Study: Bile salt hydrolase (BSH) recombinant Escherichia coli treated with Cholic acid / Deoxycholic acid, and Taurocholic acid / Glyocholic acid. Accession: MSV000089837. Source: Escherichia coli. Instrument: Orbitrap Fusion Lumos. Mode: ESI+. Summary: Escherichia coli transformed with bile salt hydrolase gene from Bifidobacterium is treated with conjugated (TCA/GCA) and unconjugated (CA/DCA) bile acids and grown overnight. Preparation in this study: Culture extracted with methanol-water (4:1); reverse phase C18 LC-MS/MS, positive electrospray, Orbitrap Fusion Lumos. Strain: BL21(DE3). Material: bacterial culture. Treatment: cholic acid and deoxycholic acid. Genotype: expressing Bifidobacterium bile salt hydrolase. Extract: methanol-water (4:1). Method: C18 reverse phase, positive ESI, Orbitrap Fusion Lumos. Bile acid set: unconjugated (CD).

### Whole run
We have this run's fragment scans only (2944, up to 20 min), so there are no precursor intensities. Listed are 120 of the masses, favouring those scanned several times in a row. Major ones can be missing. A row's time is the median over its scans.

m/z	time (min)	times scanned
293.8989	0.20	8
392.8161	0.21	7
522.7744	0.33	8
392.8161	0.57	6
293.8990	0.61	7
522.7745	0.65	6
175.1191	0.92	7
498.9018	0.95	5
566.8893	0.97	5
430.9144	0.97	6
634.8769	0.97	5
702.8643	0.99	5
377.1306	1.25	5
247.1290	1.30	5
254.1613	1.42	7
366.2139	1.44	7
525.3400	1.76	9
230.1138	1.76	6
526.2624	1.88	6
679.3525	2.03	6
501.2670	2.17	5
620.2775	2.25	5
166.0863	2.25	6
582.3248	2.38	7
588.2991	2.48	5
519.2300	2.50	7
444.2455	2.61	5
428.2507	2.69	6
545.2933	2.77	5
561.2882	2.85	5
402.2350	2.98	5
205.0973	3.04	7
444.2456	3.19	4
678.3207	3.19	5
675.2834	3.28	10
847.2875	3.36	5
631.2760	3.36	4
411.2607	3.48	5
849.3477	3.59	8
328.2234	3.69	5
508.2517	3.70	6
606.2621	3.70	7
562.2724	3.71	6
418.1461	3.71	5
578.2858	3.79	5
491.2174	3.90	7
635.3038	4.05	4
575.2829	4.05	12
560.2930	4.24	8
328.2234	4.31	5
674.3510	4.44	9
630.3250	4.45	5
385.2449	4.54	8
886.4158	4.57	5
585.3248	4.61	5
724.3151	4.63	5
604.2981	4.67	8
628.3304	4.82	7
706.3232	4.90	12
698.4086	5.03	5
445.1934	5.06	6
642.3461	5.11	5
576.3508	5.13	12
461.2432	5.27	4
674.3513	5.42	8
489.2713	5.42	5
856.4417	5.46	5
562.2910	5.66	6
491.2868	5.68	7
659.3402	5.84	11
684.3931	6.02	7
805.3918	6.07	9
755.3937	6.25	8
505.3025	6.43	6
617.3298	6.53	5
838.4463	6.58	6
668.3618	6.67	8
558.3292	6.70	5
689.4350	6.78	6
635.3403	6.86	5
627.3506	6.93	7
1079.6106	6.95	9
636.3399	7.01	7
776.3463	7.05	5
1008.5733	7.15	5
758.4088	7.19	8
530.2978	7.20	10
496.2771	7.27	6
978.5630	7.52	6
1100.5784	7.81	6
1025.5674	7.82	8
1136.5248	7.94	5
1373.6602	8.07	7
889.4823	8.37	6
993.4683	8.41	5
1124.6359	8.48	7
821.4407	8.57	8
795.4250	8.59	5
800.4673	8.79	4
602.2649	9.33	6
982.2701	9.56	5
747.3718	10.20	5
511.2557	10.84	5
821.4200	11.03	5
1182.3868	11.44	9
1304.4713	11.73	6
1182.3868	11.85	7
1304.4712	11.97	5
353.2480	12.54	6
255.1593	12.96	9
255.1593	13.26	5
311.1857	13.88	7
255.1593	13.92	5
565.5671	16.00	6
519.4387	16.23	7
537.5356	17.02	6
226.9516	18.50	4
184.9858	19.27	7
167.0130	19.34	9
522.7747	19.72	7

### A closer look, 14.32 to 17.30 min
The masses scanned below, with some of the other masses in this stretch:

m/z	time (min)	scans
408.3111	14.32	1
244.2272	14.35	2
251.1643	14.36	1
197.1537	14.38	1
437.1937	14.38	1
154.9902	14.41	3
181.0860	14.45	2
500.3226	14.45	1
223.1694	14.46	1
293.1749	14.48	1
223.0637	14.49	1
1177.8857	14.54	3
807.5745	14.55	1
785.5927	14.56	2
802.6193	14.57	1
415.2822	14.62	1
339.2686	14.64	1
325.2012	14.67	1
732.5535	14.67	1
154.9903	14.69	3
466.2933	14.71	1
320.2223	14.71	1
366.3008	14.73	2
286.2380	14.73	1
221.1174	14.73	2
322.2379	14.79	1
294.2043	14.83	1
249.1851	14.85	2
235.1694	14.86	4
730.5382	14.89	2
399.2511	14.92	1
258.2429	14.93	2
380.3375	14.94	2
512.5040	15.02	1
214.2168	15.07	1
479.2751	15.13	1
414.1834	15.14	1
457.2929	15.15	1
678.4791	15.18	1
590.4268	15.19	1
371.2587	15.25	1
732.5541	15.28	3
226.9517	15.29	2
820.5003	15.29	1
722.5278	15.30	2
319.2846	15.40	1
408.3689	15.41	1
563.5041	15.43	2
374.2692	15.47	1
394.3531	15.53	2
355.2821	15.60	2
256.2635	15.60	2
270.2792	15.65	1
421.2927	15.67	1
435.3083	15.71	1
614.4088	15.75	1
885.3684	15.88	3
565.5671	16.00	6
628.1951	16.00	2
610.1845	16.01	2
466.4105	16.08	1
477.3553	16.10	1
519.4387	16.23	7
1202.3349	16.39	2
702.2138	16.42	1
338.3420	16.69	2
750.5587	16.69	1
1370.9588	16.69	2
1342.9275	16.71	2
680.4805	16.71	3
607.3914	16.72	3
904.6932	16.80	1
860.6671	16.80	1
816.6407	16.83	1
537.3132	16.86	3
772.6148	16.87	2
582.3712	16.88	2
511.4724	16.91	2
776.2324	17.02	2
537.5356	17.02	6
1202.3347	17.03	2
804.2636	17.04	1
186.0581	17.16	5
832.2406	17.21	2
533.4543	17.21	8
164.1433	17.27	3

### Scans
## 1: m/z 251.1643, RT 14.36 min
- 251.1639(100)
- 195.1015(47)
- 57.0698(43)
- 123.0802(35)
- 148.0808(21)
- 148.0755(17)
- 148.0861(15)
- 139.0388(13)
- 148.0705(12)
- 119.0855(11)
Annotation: Likely formula C15H22O3 ([M+H]+, ion C15H23O3+). (p = 0.93).
Candidates for C15H22O3 [M+H]+, with the chance of each: 3,5-Di-Tert-Butyl-4-Hydroxybenzoic Acid, CC(C)(C)c1cc(C(=O)O)cc(C(C)(C)C)c1O, p=0.26 | not listed, p=0.74
Fragment ions: 251.1639: precursor | 195.1015: C11H15O3+ (C4H8 lost) | 139.0388: C7H7O3+ | 123.0802: C8H11O+ | 119.0855: C9H11+ | 57.0698: C4H9+

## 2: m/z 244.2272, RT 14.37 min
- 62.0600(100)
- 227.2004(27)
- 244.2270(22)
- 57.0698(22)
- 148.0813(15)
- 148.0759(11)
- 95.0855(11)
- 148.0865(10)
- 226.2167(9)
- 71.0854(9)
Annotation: Lipid: NAE 12:0 (C14H29NO2, [M+H]+). The spectrum gives chain length, not branching or attachment site.
Fragment ions: 244.2270: precursor | 227.2004: C14H27O2+ (NH3 lost) | 226.2167: C14H28NO+ (H2O lost) | 95.0855: C7H11+ | 71.0854: C5H11+ | 62.0600: C2H8NO+ | 57.0698: C4H9+

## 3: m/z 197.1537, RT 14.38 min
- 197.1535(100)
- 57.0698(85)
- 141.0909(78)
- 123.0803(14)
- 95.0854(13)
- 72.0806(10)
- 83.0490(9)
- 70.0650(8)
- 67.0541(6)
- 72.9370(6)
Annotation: Likely formula C12H20O2 ([M+H]+, ion C12H21O2+). (p = 0.95).
Candidates for C12H20O2 [M+H]+, with the chance of each: 2-tert-butyl-5,5-dimethylcyclohexane-1,3-dione, CC1(C)CC(=O)C(C(C)(C)C)C(=O)C1, p=0.49 | CC1CC(=O)C(=CO)CC1C(C)(C)C, p=0.08 | not listed, p=0.43
Fragment ions: 197.1535: precursor | 141.0909: C8H13O2+ (C4H8 lost) | 123.0803: C8H11O+ (C4H10O lost) | 95.0854: C7H11+ | 83.0490: C5H7O+ | 67.0541: C5H7+ | 57.0698: C4H9+

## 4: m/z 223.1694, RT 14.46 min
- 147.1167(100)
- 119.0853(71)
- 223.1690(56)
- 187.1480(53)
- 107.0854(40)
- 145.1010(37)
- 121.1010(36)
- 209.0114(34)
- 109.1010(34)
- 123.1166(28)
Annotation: The ion is C14H23O2+. (p = 1.00).
Fragment ions: 223.1690: precursor | 187.1480: C14H19+ (2 H2O lost) | 147.1167: C11H15+ (C3H8O2 lost) | 145.1010: C11H13+ | 123.1166: C9H15+ | 121.1010: C9H13+ | 119.0853: C9H11+ | 109.1010: C8H13+ | 107.0854: C8H11+

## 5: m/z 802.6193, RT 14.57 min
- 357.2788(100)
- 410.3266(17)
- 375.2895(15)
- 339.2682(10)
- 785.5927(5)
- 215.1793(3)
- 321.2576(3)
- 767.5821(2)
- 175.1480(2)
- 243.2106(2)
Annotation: Best ion formula, uncertain: C48H84NO8+. This ion alone may not settle the call. (p = 0.88).
Fragment ions: 785.5927: C48H81O8+ (NH3 lost) | 410.3266: C24H44NO4+ | 375.2895: C24H39O3+ | 357.2788: C24H37O2+ | 339.2682: C24H35O+

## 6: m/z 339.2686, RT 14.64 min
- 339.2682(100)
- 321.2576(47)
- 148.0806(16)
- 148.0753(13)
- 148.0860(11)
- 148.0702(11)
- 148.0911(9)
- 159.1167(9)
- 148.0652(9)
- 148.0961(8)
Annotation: Best ion formula, uncertain: C24H35O+. A better scan would help confirm this.

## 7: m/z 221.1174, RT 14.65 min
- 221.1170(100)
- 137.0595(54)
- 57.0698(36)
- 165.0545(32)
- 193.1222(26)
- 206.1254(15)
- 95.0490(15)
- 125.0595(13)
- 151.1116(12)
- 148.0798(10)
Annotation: The ion is C13H17O3+. A better scan would help confirm this. (p = 0.96).
Fragment ions: 221.1170: precursor | 193.1222: C12H17O2+ (CO lost) | 165.0545: C9H9O3+ (C4H8 lost) | 151.1116: C10H15O+ (C3H2O2 lost) | 137.0595: C8H9O2+ (C5H8O lost) | 125.0595: C7H9O2+ (C6H8O lost) | 95.0490: C6H7O+ | 57.0698: C4H9+

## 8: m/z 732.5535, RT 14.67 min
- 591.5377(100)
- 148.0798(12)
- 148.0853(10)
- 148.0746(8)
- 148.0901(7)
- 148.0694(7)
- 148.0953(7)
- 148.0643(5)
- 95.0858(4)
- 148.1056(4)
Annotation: phosphatidylethanolamine; PE 35:1; C40H78NO8P; [M+H]+. Only the total of carbons and double bonds is known.
Fragment ions: 95.0858: C7H11+

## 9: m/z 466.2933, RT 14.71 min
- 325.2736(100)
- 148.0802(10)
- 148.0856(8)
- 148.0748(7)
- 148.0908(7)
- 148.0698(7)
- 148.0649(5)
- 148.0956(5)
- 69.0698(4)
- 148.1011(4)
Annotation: lysophosphatidylethanolamine; LPE 17:1; C22H44NO7P; [M+H]+.
Fragment ions: 325.2736: C20H37O3+ | 69.0698: C5H9+

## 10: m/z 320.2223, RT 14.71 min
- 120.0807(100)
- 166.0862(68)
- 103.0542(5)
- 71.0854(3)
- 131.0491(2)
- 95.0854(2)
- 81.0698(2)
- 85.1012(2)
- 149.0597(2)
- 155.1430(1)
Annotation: [M+H]+, C19H29NO3, CCCCCCCCCC(=O)NC(Cc1ccccc1)C(=O)O, Phe-C10:0 [level 2].
Fragment ions: 166.0862: C9H12NO2+ | 155.1430: C10H19O+ | 149.0597: C9H9O2+ | 131.0491: C9H7O+ | 120.0807: C8H10N+ phenylalanine immonium | 103.0542: C8H7+ | 95.0854: C7H11+ | 85.1012: C6H13+ | 81.0698: C6H9+ | 71.0854: C5H11+

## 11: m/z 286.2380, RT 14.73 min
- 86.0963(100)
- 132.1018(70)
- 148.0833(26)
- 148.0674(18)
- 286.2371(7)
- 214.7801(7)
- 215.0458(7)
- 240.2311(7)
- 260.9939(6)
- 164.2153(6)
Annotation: Likely formula C16H31NO3 ([M+H]+, ion C16H32NO3+). (p = 0.98).
Candidates for C16H31NO3 [M+H]+, with the chance of each: Leu-C10:0, CCCCCCCCCC(=O)NC(CC(C)C)C(=O)O, p=0.22 | not listed, p=0.78
Fragment ions: 286.2371: precursor | 240.2311: C15H30NO+ (CH2O2 lost) | 132.1018: C6H14NO2+ | 86.0963: C5H12N+

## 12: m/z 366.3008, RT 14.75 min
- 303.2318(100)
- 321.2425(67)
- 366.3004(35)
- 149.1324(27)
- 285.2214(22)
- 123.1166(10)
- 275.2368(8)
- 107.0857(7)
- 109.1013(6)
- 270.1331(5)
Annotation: The ion is C22H40NO3+. (p = 1.00). Likely class: Prenol lipids.
Fragment ions: 366.3004: precursor | 321.2425: C20H33O3+ (C2H7N lost) | 303.2318: C20H31O2+ | 285.2214: C20H29O+ | 275.2368: C19H31O+ (C3H9NO2 lost) | 149.1324: C11H17+ | 123.1166: C9H15+ | 109.1013: C8H13+ | 107.0857: C8H11+

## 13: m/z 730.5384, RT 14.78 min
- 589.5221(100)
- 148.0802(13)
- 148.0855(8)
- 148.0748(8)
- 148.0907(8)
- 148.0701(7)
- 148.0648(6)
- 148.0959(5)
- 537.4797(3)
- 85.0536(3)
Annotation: Lipid: PE 35:2 (C40H76NO8P, [M+H]+).

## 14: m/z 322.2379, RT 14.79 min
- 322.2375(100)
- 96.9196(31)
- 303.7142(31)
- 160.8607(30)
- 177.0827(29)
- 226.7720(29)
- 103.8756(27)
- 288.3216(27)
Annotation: The ion is C19H32NO3+. A better scan would help confirm this. Some main peaks are unassigned, so the spectrum may be mixed.

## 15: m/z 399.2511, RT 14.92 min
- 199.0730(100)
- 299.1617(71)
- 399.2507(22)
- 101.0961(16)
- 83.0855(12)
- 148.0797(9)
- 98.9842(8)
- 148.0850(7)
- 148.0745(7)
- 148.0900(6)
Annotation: Tri(butoxyethyl)phosphate, C18H39O7P, [M+H]+, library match (level 2). SMILES C(CCC)OCCOP(=O)(OCCOCCCC)OCCOCCCC.
Fragment ions: 399.2507: precursor | 299.1617: C12H28O6P+ | 199.0730: C6H16O5P+ | 101.0961: C6H13O+ | 98.9842: H4O4P+ | 83.0855: C6H11+

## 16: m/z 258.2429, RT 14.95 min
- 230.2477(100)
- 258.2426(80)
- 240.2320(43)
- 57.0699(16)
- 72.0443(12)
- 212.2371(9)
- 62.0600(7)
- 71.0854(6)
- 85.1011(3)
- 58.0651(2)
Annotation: Likely formula C15H31NO2 ([M+H]+, ion C15H32NO2+). (p = 0.93). Likely class: Carboxylic acids and derivatives.
Candidates for C15H31NO2 [M+H]+, with the chance of each: CCCCCCCCCCCCN(C=O)CCO (in silico), p=0.20 | not listed, p=0.80
Fragment ions: 258.2426: precursor | 240.2320: C15H30NO+ (H2O lost) | 230.2477: C14H32NO+ (CO lost) | 212.2371: C14H30N+ (CH2O2 lost) | 72.0443: C3H6NO+ | 71.0854: C5H11+ | 62.0600: C2H8NO+ | 57.0699: C4H9+

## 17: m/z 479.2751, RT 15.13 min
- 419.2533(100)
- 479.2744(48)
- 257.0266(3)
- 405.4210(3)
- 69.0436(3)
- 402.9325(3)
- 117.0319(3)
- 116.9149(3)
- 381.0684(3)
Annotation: Ranked ion formulas (unconfirmed): C25H39N2O7+ 0.09. Precursor loses C2H4O2 to 419.2533.

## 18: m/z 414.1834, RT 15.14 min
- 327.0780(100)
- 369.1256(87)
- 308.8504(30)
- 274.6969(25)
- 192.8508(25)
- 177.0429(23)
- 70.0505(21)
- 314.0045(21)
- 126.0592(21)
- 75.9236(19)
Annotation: Ranked ion formulas (unconfirmed): C23H29NO4P+ 0.21. Precursor loses C2H7N to 369.1256.

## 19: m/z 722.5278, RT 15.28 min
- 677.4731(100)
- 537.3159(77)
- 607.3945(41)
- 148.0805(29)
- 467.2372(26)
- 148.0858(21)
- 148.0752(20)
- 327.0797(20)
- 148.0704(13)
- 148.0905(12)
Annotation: Unknown.

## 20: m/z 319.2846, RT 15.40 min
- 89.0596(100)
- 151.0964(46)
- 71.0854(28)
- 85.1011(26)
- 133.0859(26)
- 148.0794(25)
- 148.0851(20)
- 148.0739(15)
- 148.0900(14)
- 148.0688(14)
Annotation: Tentatively Triethylene Glycol Monododecyl Ether, CCCCCCCCCCCCOCCOCCOCCO or a related isomer (C18H38O4, [M+H]+). This ion alone may not settle the call. (p = 0.55).
Fragment ions: 151.0964: C6H15O4+ | 85.1011: C6H13+ | 71.0854: C5H11+

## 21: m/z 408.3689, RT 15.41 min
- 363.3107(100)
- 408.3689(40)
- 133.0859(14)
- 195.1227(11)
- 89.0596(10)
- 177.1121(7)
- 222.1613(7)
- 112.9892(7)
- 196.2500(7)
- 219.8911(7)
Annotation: Tentatively 2-[2-[2-(2-tetradecoxyethoxy)ethoxy]ethoxy]ethanol, CCCCCCCCCCCCCCOCCOCCOCCOCCO or a related isomer (C22H46O5, [M+NH4]+). (p = 0.65). Likely class: Organooxygen compounds. A better scan would help confirm this.
Fragment ions: 408.3689: precursor | 363.3107: C20H43O5+ (C2H7N lost) | 195.1227: C8H19O5+

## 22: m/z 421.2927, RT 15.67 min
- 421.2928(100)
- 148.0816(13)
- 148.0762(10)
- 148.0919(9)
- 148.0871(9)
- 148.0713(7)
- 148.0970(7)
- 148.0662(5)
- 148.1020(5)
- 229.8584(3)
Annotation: No annotation.

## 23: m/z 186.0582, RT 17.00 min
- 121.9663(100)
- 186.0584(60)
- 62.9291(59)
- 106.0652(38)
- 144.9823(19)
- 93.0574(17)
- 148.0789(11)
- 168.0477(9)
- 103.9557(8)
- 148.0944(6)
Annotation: Likely metal adduct ion. (p = 0.51)

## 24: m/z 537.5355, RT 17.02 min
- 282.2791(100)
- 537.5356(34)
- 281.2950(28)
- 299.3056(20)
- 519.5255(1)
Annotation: [M+H]+ of C34H68N2O2; probably N-[2-(hexadecanoylamino)ethyl]hexadecanamide, CCCCCCCCCCCCCCCC(=O)NCCNC(=O)CCCCCCCCCCCCCCC or a near isomer. (p = 0.73).
Fragment ions: 537.5356: precursor | 299.3056: C18H39N2O+ | 282.2791: C18H36NO+ | 281.2950: C18H37N2+

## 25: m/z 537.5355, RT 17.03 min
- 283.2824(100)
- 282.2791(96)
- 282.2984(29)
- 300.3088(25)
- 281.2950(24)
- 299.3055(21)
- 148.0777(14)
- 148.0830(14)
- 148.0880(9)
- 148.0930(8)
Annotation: Best ion formula, uncertain: C34H69N2O2+. Some main peaks are unassigned, so the spectrum may be mixed.

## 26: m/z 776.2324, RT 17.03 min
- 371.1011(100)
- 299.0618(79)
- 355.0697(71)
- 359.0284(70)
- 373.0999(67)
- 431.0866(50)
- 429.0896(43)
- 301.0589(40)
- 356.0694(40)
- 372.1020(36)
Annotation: Likely siloxane background ion. A better scan would help confirm this. (p = 0.93)

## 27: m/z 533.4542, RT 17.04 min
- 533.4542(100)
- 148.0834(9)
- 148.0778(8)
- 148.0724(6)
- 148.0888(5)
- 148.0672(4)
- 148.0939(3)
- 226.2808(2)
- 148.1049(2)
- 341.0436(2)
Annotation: The ion is C32H62NaO4+. This ion alone may not settle the call.

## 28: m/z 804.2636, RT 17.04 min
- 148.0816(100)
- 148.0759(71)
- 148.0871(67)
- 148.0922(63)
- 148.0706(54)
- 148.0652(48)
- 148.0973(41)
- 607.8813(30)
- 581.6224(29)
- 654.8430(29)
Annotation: No confident match or formula.

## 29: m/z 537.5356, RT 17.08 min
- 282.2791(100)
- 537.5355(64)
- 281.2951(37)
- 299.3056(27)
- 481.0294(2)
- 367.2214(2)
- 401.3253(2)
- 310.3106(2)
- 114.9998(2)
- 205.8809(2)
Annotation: [M+H]+ of C34H68N2O2; probably N-[2-(hexadecanoylamino)ethyl]hexadecanamide, CCCCCCCCCCCCCCCC(=O)NCCNC(=O)CCCCCCCCCCCCCCC or a near isomer. (p = 0.72). Likely class: Fatty Acyls.
Fragment ions: 537.5355: precursor | 299.3056: C18H39N2O+ | 282.2791: C18H36NO+ | 281.2951: C18H37N2+

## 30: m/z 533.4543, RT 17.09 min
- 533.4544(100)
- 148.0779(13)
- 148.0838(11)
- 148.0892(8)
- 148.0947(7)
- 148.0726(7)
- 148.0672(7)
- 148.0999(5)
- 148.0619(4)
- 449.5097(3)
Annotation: The ion is C32H62NaO4+. This ion alone may not settle the call.

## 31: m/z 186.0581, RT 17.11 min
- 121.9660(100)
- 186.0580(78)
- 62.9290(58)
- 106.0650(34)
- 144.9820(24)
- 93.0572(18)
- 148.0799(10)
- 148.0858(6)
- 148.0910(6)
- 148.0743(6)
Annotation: Likely metal adduct ion. (p = 0.51)

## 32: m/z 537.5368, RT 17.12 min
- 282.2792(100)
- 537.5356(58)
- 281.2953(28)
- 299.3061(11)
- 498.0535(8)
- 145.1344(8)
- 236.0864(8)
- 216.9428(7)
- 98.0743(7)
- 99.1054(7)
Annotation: Tentatively N-[2-(hexadecanoylamino)ethyl]hexadecanamide, CCCCCCCCCCCCCCCC(=O)NCCNC(=O)CCCCCCCCCCCCCCC or a related isomer (C34H68N2O2, [M+H]+). (p = 0.55).
Fragment ions: 537.5356: precursor | 299.3061: C18H39N2O+ | 282.2792: C18H36NO+ | 281.2953: C18H37N2+

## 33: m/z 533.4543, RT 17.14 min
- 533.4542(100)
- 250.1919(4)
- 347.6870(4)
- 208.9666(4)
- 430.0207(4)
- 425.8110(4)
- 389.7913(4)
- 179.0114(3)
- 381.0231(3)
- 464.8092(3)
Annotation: The ion is C32H62NaO4+. This ion alone may not settle the call.

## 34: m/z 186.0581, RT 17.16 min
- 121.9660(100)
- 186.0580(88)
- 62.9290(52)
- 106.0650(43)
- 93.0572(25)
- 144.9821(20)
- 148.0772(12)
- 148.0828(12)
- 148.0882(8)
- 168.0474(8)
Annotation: Likely metal adduct ion. (p = 0.51)

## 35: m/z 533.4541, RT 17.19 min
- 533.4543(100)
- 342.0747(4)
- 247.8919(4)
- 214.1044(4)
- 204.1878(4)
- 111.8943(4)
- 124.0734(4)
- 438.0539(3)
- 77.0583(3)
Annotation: The ion is C32H62NaO4+. This ion alone may not settle the call.

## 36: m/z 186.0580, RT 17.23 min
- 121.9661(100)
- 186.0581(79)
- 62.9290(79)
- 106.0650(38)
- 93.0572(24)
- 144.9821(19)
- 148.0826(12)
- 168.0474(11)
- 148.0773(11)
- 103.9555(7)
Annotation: Likely metal adduct ion. (p = 0.51)

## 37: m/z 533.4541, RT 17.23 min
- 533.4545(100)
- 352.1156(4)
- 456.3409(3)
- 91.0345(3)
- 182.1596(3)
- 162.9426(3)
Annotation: Best ion formula, uncertain: C32H62NaO4+. This ion alone may not settle the call.

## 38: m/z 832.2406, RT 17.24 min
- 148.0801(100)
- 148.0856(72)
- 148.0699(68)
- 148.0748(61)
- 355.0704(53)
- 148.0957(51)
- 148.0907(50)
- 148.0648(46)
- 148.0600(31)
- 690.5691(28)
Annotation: Likely siloxane background ion. A better scan would help confirm this. (p = 0.93)

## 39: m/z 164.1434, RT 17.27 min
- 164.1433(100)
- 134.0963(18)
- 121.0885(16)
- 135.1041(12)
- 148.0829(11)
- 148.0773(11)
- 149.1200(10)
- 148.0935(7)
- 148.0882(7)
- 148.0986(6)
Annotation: The ion is C11H18N+. A better scan would help confirm this.

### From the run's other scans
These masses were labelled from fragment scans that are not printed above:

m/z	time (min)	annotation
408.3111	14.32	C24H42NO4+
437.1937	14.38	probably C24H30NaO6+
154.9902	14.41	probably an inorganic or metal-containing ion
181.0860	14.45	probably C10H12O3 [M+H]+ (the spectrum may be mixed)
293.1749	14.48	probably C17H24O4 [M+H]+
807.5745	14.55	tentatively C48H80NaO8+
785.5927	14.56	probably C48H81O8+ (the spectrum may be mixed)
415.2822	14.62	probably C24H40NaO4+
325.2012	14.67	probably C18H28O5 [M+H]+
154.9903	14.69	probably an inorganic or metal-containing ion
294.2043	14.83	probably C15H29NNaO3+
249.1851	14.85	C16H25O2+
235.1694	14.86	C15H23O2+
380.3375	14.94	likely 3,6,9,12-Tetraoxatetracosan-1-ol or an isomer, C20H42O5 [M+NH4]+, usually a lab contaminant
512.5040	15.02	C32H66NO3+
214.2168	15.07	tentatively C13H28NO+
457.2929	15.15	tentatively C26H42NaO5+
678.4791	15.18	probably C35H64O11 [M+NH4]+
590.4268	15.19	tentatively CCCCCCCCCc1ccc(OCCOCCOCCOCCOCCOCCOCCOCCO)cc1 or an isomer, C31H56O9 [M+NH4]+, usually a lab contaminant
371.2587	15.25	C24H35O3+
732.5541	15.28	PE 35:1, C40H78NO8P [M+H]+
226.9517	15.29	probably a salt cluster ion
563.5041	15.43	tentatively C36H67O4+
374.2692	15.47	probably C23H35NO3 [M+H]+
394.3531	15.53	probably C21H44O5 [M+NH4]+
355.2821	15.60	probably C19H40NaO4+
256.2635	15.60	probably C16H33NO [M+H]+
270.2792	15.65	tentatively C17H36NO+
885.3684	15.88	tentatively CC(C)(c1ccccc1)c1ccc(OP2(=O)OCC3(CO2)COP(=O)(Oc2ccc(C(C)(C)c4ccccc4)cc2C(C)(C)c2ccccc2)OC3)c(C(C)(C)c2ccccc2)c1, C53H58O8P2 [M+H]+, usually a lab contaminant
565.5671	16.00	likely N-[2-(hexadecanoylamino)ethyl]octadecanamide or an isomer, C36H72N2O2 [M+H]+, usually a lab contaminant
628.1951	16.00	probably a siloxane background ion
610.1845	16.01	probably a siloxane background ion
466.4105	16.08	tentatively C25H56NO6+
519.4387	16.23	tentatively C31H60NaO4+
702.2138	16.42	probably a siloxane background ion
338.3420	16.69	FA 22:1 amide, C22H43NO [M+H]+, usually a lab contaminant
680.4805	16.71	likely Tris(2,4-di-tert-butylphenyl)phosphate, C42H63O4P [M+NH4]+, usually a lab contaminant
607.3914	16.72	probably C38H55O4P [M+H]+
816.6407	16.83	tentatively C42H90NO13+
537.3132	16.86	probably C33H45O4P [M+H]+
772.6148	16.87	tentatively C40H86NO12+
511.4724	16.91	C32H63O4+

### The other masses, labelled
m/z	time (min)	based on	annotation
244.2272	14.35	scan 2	NAE 12:0, C14H29NO2 [M+H]+
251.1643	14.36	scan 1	probably C15H22O3 [M+H]+
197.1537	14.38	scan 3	probably C12H20O2 [M+H]+
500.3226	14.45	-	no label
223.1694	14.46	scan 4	C14H23O2+
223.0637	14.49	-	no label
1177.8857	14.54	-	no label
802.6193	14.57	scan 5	tentatively C48H84NO8+
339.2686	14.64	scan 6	tentatively C24H35O+
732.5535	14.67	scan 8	PE 35:1, C40H78NO8P [M+H]+
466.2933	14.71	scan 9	LPE 17:1, C22H44NO7P [M+H]+
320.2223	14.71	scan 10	putatively Phe-C10:0, C19H29NO3 [M+H]+
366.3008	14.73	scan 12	C22H40NO3+
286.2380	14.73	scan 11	probably C16H31NO3 [M+H]+
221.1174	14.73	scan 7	probably C13H17O3+
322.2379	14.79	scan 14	probably C19H32NO3+ (the spectrum may be mixed)
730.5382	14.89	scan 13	PE 35:2, C40H76NO8P [M+H]+
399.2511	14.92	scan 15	putatively Tri(butoxyethyl)phosphate, C18H39O7P [M+H]+, usually a lab contaminant
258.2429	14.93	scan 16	probably C15H31NO2 [M+H]+
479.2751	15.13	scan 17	no label
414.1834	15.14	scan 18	no label
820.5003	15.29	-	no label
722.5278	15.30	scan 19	no label
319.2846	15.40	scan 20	tentatively Triethylene Glycol Monododecyl Ether or an isomer, C18H38O4 [M+H]+, usually a lab contaminant
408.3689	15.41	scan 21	tentatively 2-[2-[2-(2-tetradecoxyethoxy)ethoxy]ethoxy]ethanol or an isomer, C22H46O5 [M+NH4]+, usually a lab contaminant
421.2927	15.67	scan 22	no label
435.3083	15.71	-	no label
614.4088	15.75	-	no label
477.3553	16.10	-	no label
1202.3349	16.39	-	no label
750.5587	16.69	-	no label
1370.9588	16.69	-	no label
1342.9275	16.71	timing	probably [2M+NH4]+ of the molecule that gives 680.4805 (likely Tris(2,4-di-tert-butylphenyl)phosphate), usually a lab contaminant
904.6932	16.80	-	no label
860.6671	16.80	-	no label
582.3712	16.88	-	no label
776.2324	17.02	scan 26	probably a siloxane background ion
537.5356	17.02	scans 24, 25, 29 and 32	likely N-[2-(hexadecanoylamino)ethyl]hexadecanamide or an isomer, C34H68N2O2 [M+H]+, usually a lab contaminant
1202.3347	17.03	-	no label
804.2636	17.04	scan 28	no label
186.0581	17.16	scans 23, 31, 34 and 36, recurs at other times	probably a metal adduct ion (perhaps background, or a peak's tail)
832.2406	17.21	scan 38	probably a siloxane background ion
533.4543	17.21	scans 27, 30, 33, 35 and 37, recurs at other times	probably C32H62NaO4+ (perhaps background, or a peak's tail)
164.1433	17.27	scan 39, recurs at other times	probably C11H18N+ (perhaps background, or a peak's tail)

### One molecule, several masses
- At 16.71 min, 2 masses probably come from one molecule, likely Tris(2,4-di-tert-butylphenyl)phosphate (C42H63O4P), usually a lab contaminant: 680.4805 [M+NH4]+ and 1342.9275 [2M+NH4]+.